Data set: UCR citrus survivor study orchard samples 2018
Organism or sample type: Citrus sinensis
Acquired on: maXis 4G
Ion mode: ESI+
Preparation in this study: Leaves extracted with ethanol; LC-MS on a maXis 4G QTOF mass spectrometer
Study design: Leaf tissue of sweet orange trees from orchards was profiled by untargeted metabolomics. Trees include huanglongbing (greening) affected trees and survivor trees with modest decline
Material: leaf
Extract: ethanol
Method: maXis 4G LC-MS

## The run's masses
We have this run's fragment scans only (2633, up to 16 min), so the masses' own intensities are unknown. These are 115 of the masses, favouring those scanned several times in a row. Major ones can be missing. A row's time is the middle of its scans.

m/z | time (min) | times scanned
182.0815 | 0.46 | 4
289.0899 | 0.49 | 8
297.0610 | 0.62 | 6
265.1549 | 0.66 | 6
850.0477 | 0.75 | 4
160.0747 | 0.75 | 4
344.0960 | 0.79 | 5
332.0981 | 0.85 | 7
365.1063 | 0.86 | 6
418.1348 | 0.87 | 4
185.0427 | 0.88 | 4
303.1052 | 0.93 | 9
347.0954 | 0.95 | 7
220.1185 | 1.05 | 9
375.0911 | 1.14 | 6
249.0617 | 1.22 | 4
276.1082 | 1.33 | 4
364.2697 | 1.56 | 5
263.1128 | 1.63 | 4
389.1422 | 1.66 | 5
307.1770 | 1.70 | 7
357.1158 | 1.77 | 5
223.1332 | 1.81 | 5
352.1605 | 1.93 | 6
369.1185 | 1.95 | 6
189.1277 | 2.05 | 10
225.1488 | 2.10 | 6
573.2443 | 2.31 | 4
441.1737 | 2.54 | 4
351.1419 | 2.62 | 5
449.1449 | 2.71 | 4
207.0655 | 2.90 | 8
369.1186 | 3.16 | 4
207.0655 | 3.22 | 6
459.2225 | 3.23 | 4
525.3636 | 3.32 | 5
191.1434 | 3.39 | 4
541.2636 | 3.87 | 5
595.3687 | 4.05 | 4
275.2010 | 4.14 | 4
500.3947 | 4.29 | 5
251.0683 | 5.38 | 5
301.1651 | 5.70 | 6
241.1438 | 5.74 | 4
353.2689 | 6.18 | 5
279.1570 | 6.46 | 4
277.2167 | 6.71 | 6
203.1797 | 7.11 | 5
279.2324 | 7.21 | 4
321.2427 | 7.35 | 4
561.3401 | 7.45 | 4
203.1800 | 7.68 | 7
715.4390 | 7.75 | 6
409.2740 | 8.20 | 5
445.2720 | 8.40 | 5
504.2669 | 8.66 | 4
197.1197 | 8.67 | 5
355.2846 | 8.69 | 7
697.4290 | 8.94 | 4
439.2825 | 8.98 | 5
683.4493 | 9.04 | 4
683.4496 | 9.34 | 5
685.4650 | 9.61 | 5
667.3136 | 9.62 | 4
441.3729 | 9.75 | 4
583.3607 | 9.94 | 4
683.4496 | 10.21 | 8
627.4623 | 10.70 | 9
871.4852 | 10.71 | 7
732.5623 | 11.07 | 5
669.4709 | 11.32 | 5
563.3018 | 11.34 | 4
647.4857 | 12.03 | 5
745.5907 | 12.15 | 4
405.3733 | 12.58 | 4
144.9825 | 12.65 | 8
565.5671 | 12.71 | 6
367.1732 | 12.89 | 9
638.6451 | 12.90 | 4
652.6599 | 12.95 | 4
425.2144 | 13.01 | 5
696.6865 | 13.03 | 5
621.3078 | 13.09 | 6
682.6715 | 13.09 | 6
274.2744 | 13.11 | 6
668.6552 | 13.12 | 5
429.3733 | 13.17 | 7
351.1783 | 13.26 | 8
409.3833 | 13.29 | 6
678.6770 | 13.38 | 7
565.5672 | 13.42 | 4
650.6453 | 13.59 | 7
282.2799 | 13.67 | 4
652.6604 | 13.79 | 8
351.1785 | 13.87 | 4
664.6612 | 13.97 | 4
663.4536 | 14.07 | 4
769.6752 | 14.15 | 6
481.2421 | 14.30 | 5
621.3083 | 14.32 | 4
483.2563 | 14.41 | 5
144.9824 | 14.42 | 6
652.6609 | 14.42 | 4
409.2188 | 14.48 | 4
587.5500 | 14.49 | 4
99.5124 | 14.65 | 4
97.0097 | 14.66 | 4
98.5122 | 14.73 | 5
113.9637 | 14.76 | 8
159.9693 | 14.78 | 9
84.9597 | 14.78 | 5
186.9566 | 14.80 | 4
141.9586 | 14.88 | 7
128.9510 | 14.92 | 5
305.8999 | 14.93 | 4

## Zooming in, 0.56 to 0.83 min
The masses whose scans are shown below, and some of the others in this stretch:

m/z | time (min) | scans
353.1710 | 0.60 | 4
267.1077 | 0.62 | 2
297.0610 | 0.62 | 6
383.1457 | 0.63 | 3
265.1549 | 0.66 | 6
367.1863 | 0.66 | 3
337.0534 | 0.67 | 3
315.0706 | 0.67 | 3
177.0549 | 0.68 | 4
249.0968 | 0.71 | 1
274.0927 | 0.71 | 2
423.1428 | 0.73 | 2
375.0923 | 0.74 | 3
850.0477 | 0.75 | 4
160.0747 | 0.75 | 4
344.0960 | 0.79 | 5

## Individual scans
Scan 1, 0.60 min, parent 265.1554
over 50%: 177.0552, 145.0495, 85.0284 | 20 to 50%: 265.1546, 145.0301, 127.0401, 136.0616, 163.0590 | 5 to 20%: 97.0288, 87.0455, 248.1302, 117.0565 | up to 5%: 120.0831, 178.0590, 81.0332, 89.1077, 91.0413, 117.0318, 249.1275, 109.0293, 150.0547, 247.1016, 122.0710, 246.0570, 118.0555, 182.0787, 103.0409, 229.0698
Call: Fragments with one fitting formula: 97.0288 C5H5O2+, 85.0284 C4H5O2+.

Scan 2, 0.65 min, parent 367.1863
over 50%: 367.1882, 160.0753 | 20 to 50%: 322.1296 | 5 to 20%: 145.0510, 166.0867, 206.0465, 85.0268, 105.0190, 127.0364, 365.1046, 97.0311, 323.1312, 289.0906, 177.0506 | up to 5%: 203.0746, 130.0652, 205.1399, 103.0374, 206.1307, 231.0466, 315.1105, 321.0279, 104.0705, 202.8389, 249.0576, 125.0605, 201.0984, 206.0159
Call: Ion formula probably C18H27N2O6+. (p = 0.66).
Fragment ions: 104.0705 C4H10NO2+ | 105.0190 C3H5O4+ | 125.0605 C7H9O2+ | 130.0652 C9H8N+ | 160.0753 C10H10NO+ | 166.0867 C9H12NO2+ | 177.0506 C5H9N2O5+ | 322.1296 C16H20NO6+ (C2H7N lost) | 367.1882 precursor
Structure candidates for C18H26N2O6 [M+H]+, most likely first: 0.16 CN(C)CCc1c[nH]c2ccc(OC3OC(CO)C(O)C(O)C3O)cc12 | 0.05 COc1ccc2c(c1)c(CN(C)C)cn2C1OC(CO)C(O)C(O)C1O (in silico) | 0.79 not listed

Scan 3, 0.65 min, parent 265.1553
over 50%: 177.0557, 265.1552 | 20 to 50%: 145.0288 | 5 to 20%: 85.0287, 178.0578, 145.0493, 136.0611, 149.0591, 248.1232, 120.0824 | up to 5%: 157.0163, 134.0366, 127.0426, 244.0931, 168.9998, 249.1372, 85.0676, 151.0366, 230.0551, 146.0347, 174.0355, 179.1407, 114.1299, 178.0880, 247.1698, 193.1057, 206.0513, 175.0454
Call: Tentatively Feruloylputrescine, COc1cc(C=CC(=O)NCCCCN)ccc1O or a related isomer (C14H20N2O3, [M+H]+). (p = 0.58).
Fragment ions: 85.0287 C4H5O2+ | 145.0288 C9H5O2+ | 149.0591 C9H9O2+ | 177.0557 C10H9O3+ (C4H12N2 lost) | 265.1552 precursor
Structure candidates for C14H20N2O3 [M+H]+, most likely first: 0.32 Feruloylputrescine, COc1cc(C=CC(=O)NCCCCN)ccc1O | 0.08 COc1ccc(C=CC(=O)NCCCCN)cc1O | 0.60 not listed

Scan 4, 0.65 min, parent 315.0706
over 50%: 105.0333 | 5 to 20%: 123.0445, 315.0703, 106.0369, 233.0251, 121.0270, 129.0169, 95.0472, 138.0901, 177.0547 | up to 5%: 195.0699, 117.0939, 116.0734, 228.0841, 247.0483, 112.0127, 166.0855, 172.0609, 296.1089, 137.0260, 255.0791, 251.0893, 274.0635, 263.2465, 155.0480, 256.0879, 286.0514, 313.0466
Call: Ion formula probably C13H15O9+. Another ion of the same compound would help confirm this. (p = 0.71).
Fragment ions: 105.0333 C7H5O+ | 123.0445 C7H7O2+ | 177.0547 C10H9O3+ | 315.0703 precursor

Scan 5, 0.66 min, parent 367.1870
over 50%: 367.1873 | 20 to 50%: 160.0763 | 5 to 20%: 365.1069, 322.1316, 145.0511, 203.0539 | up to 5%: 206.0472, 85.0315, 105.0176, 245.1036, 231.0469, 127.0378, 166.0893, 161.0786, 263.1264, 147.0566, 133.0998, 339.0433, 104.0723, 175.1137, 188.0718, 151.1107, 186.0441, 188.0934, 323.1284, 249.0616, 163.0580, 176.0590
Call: Ion formula probably C18H27N2O6+.

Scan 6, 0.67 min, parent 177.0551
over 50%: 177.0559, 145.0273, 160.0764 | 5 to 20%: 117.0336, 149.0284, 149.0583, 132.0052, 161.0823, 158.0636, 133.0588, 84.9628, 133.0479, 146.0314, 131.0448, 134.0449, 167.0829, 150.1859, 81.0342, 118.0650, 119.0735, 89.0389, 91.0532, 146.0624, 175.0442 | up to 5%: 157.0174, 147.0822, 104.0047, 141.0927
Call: Ion formula probably C10H9O3+. May be an in-source fragment.

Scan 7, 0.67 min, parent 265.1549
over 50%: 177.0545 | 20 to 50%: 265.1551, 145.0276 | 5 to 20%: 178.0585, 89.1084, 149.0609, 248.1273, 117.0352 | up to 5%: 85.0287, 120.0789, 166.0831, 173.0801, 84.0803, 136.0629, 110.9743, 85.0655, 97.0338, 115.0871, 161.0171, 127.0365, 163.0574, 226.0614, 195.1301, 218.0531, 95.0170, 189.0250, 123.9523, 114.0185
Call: Tentatively Feruloylputrescine, COc1cc(C=CC(=O)NCCCCN)ccc1O or a related isomer (C14H20N2O3, [M+H]+). This scan alone may not settle the call. (p = 0.69).
Fragment ions: 85.0287 C4H5O2+ | 89.1084 C4H13N2+ | 145.0276 C9H5O2+ | 177.0545 C10H9O3+ (C4H12N2 lost) | 265.1551 precursor
Structure candidates for C14H20N2O3 [M+H]+, most likely first: 0.46 Feruloylputrescine, COc1cc(C=CC(=O)NCCCCN)ccc1O | 0.15 COc1ccc(C=CC(=O)NCCCCN)cc1O | 0.39 not listed

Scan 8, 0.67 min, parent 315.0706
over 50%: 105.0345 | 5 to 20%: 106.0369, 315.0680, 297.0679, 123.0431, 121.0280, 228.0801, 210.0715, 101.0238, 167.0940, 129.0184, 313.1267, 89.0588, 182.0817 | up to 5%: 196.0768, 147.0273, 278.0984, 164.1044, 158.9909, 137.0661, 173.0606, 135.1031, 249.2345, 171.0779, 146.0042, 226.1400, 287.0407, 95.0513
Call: Ion formula probably C13H15O9+. Another ion of the same compound would help confirm this. (p = 0.69).
Fragment ions: 89.0588 C4H9O2+ | 101.0238 C4H5O3+ | 105.0345 C7H5O+ | 121.0280 C7H5O2+ | 129.0184 C5H5O4+ | 315.0680 precursor

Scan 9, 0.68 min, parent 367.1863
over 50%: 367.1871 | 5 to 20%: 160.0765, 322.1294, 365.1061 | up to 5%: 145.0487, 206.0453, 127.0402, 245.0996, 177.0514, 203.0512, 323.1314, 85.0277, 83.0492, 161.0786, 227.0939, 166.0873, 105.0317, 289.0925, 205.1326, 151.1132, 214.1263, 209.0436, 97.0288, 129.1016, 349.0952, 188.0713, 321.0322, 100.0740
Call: Ion formula probably C18H27N2O6+. (p = 0.80).
Fragment ions: 83.0492 C5H7O+ | 85.0277 C4H5O2+ | 97.0288 C5H5O2+ | 129.1016 C6H13N2O+ | 145.0487 C6H9O4+ | 160.0765 C10H10NO+ | 166.0873 C9H12NO2+ | 177.0514 C5H9N2O5+ | 188.0713 C11H10NO2+ | 206.0453 C10H8NO4+ | 322.1294 C16H20NO6+ (C2H7N lost) | 367.1871 precursor
Structure candidates for C18H26N2O6 [M+H]+, most likely first: 0.16 CN(C)CCc1c[nH]c2ccc(OC3OC(CO)C(O)C(O)C3O)cc12 | 0.05 COc1ccc2c(c1)c(CN(C)C)cn2C1OC(CO)C(O)C(O)C1O (in silico) | 0.04 CN(C)CCc1c[nH]c2cccc(OC(=O)OCC(CO)(CO)CO)c12 | 0.04 CN(C)CCc1c[nH]c2cccc(OC3(CO)OC(CO)C(O)C3O)c12 | 0.03 CN(C)CCc1c[nH]c2c(OC3OC(CO)C(O)C(O)C3O)cccc12 | 0.68 not listed

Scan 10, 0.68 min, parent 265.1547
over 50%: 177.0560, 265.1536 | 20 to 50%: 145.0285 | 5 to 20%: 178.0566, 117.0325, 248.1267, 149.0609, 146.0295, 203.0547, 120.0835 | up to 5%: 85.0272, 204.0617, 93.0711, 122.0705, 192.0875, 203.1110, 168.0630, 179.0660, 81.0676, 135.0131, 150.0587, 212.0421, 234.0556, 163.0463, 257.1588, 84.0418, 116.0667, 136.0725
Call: The ion is C14H21N2O3+. This scan alone may not settle the call.

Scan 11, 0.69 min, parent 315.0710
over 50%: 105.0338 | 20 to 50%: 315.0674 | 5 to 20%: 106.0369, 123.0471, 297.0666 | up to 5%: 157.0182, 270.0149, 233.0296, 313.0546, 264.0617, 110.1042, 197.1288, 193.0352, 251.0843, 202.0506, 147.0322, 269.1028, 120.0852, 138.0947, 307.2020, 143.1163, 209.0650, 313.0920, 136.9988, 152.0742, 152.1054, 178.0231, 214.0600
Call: Ion formula probably C13H15O9+. Another ion of the same compound would help confirm this. (p = 0.74).
Fragment ions: 105.0338 C7H5O+ | 233.0296 C8H9O8+ (C5H6O lost)

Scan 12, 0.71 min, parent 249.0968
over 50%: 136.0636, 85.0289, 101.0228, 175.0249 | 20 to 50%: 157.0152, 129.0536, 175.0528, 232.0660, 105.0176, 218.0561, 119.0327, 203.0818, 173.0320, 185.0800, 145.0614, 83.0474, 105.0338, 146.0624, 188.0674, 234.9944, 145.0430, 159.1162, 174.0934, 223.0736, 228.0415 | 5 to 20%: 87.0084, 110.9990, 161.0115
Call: Mass differences fit CH2O2 + H2O to 185.0800. Fragments with one fitting formula: 145.0614 C5H9N2O3+, 101.0228 C4H5O3+, 87.0084 C3H3O3+, 85.0289 C4H5O2+.

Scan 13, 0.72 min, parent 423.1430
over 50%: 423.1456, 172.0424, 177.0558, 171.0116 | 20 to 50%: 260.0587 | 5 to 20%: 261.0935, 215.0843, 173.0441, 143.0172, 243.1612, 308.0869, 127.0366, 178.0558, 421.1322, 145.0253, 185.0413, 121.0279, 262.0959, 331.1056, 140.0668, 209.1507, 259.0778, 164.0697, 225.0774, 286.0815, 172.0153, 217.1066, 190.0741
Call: No annotation.

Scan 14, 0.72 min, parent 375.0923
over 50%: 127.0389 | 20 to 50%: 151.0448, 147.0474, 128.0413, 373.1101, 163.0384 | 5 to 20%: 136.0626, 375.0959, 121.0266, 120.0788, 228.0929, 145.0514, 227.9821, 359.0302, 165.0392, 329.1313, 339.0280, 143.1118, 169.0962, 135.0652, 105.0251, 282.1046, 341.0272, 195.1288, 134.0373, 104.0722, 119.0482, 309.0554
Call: Ion formula probably C15H19O11+. This scan alone may not settle the call. (p = 0.81).
Fragment ions: 127.0389 C6H7O3+ | 135.0652 C5H11O4+ | 163.0384 C9H7O3+ | 165.0392 C5H9O6+ | 375.0959 precursor

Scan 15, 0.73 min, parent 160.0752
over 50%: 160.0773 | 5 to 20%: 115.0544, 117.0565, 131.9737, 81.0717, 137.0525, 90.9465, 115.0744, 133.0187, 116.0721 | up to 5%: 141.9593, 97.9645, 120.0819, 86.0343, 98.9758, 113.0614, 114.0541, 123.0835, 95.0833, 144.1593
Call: Ion formula probably C10H10NO+. This scan alone may not settle the call.

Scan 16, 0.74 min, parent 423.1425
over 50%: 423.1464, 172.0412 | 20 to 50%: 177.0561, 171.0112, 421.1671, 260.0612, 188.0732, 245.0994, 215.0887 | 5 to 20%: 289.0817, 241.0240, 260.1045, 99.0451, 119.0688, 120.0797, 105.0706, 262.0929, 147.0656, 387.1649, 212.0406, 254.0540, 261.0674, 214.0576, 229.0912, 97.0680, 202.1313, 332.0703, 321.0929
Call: Mass differences fit HCl to 387.1649. Fragments with one fitting formula: 147.0656 C6H11O4+.

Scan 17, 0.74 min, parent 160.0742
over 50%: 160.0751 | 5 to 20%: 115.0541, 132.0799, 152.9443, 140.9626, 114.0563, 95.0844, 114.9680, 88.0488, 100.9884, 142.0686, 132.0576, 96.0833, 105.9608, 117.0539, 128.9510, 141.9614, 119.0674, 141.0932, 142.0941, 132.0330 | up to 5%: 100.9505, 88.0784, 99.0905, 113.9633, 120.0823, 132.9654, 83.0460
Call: Mass differences fit CO to 132.0799. Fragments with one fitting formula: 115.0541 C9H7+.

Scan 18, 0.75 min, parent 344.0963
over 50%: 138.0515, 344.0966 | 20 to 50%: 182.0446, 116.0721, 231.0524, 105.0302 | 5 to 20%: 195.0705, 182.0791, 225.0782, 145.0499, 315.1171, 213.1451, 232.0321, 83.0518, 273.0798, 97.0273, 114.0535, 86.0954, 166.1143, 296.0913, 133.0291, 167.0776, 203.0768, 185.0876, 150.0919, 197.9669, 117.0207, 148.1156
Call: Mass differences fit C2H8NO4P to 203.0768. Fragments with one fitting formula: 150.0919 C9H12NO+, 145.0499 C6H9O4+.

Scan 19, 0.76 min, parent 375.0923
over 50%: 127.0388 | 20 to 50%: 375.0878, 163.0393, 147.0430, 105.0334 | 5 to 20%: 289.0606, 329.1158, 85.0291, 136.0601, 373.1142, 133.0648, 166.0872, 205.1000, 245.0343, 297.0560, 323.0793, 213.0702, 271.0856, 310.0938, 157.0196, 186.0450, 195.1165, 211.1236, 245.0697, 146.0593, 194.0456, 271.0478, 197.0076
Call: Ion formula probably C15H19O11+. This scan alone may not settle the call. (p = 0.81).
Fragment ions: 85.0291 C4H5O2+ | 105.0334 C7H5O+ | 127.0388 C6H7O3+ | 133.0648 C9H9O+ | 163.0393 C9H7O3+ | 197.0076 C8H5O6+

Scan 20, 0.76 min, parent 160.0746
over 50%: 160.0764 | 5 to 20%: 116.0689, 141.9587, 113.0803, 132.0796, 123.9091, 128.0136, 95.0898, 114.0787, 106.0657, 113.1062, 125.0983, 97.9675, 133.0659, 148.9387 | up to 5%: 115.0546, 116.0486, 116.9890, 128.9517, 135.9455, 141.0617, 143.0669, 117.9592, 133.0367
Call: Mass differences fit CO to 132.0796. Fragments with one fitting formula: 115.0546 C9H7+, 106.0657 C7H8N+.

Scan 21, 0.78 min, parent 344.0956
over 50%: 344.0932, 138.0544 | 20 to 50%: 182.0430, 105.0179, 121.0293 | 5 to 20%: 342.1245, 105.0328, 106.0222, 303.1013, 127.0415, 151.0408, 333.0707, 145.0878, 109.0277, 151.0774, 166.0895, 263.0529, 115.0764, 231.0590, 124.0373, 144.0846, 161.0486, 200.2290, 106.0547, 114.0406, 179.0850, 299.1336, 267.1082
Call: Mass differences fit C6H10O5 to 182.0430. Fragments with one fitting formula: 105.0179 C3H5O4+.

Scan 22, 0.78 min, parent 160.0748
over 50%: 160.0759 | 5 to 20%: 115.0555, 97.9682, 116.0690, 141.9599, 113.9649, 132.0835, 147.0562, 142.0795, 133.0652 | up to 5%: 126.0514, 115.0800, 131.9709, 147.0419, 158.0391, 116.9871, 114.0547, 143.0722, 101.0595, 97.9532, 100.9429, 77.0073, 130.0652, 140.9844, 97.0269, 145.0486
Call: Mass differences fit CH2O to 130.0652. Fragments with one fitting formula: 130.0652 C9H8N+. Often a marker: 130.0652 (indole methylene); isomers are possible.

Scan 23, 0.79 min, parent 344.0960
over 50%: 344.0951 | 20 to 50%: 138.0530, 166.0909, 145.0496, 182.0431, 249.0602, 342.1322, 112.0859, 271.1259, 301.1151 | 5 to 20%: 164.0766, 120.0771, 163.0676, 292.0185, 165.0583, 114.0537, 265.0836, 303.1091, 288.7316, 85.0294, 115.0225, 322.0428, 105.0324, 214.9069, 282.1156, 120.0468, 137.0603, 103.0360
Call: Mass differences fit C6H10O5 to 182.0431. Fragments with one fitting formula: 137.0603 C8H9O2+.

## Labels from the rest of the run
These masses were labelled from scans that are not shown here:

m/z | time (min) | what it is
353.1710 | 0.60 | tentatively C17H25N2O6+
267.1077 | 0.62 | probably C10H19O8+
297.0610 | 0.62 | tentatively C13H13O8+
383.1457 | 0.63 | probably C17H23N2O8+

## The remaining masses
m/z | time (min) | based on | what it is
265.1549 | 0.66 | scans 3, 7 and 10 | tentatively Feruloylputrescine or an isomer, C14H20N2O3 [M+H]+
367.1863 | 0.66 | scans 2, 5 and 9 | tentatively C18H27N2O6+
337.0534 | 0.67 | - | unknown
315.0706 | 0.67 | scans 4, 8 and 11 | tentatively C13H15O9+
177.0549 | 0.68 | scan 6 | tentatively C10H9O3+
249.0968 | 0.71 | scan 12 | unknown
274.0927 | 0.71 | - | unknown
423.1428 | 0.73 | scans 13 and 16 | unknown
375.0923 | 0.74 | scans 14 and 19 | tentatively C15H19O11+
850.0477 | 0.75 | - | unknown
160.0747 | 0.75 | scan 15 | tentatively C10H10NO+
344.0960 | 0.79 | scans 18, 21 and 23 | unknown